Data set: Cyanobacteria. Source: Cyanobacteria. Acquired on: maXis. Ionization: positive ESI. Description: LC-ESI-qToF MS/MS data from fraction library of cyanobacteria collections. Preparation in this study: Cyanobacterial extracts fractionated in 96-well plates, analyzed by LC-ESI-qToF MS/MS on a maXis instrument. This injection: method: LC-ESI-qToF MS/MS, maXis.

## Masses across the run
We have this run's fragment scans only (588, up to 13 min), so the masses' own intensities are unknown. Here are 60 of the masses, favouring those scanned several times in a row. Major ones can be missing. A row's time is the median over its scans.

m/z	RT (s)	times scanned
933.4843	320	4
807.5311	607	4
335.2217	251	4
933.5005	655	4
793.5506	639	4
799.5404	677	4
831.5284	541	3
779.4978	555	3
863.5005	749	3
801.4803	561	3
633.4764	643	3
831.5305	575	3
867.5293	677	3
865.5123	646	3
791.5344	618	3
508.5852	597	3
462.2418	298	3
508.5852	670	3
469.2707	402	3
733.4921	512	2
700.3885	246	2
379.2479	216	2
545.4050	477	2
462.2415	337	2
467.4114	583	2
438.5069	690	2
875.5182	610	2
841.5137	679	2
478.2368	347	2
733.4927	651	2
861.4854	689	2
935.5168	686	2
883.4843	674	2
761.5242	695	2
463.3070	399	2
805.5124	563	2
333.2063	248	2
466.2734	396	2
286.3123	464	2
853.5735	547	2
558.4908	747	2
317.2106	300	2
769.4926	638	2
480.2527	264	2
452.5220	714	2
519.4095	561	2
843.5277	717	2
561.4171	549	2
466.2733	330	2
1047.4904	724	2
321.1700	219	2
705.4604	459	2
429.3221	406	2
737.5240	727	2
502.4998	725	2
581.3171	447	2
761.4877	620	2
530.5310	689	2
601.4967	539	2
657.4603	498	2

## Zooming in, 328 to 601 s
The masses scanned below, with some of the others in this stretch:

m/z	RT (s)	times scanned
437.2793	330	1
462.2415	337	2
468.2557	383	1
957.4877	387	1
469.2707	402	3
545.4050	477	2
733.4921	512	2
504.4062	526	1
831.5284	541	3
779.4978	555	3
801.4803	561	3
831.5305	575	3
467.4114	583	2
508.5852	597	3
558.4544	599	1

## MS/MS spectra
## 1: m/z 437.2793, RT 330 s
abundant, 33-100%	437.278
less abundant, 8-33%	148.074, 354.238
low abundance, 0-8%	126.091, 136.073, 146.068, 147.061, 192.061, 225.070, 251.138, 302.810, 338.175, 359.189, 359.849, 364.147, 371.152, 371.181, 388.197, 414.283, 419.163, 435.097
Tentative composition C25H38N2NaO3+. This ion alone may not settle the call.
Annotated peaks:
126.091 = C7H12NO+
136.073 = C6H11NNaO+
192.061 = C8H11NNaO3+
338.175 = C19H25NNaO3+ loss of C6H13N
437.278 = C25H38N2NaO3+ precursor

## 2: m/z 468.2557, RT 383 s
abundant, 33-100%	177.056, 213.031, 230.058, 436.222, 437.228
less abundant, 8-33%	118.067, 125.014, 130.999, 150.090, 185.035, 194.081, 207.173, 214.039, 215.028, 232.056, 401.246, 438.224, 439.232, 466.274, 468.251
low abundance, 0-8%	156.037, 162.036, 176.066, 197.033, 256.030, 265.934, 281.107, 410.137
Tentatively Malyngamide T, CCCCCCCC(CC=CCCC(=O)NCC(=CCl)Cc1cc(OC)cc(=O)o1)OC or a related isomer (C25H38ClNO5, [M+H]+).
Annotated peaks:
125.014 = C7H6Cl+
150.090 = C9H12NO+
177.056 = C10H9O3+
185.035 = C9H10ClO2+
194.081 = C10H12NO3+
207.173 = C14H23O+
215.028 = C13H8ClO+
401.246 = C22H38ClO4+ loss of C3HNO
436.222 = C24H35ClNO4+ loss of CH4O
468.251 = C25H39ClNO5+ precursor
Chance of each structure for C25H38ClNO5 [M+H]+:
0.34 Malyngamide T, CCCCCCCC(CC=CCCC(=O)NCC(=CCl)Cc1cc(OC)cc(=O)o1)OC
0.66 not listed

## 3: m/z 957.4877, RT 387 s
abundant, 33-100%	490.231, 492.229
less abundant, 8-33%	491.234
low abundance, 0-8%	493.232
Comes out with scan 2, and together they fit one molecule, C25H38ClNO5, as [M+H]+ there and [2M+Na]+ here. The ion is then C50H76Cl2N2NaO10+.

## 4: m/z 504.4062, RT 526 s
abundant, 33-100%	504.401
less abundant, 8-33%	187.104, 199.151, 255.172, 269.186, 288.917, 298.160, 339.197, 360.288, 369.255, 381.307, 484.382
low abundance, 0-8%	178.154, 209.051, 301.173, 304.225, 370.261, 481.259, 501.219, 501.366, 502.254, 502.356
Tentative composition C31H54NO4+. This ion alone may not settle the call.

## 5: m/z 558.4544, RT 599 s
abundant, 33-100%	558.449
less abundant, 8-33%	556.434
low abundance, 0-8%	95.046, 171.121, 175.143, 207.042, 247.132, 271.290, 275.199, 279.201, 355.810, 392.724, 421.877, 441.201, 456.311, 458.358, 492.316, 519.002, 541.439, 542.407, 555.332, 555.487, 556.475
Tentative composition C33H61NNaO4+. This ion alone may not settle the call.

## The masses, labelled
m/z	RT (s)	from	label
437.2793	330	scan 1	tentatively C25H38N2NaO3+
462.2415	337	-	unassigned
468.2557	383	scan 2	tentatively Malyngamide T or an isomer, C25H38ClNO5 [M+H]+
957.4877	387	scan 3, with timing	probably [2M+Na]+ of the molecule that gives 468.2557 (tentatively Malyngamide T or an isomer)
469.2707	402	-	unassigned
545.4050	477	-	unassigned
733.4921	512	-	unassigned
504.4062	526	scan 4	tentatively C31H54NO4+
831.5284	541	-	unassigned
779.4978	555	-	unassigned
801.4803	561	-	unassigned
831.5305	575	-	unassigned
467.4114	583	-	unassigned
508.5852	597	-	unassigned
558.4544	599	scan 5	tentatively C33H61NNaO4+

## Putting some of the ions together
- At 383 s, 2 masses probably come from one molecule, tentatively Malyngamide T or an isomer (C25H38ClNO5): 468.2557 [M+H]+ and 957.4877 [2M+Na]+.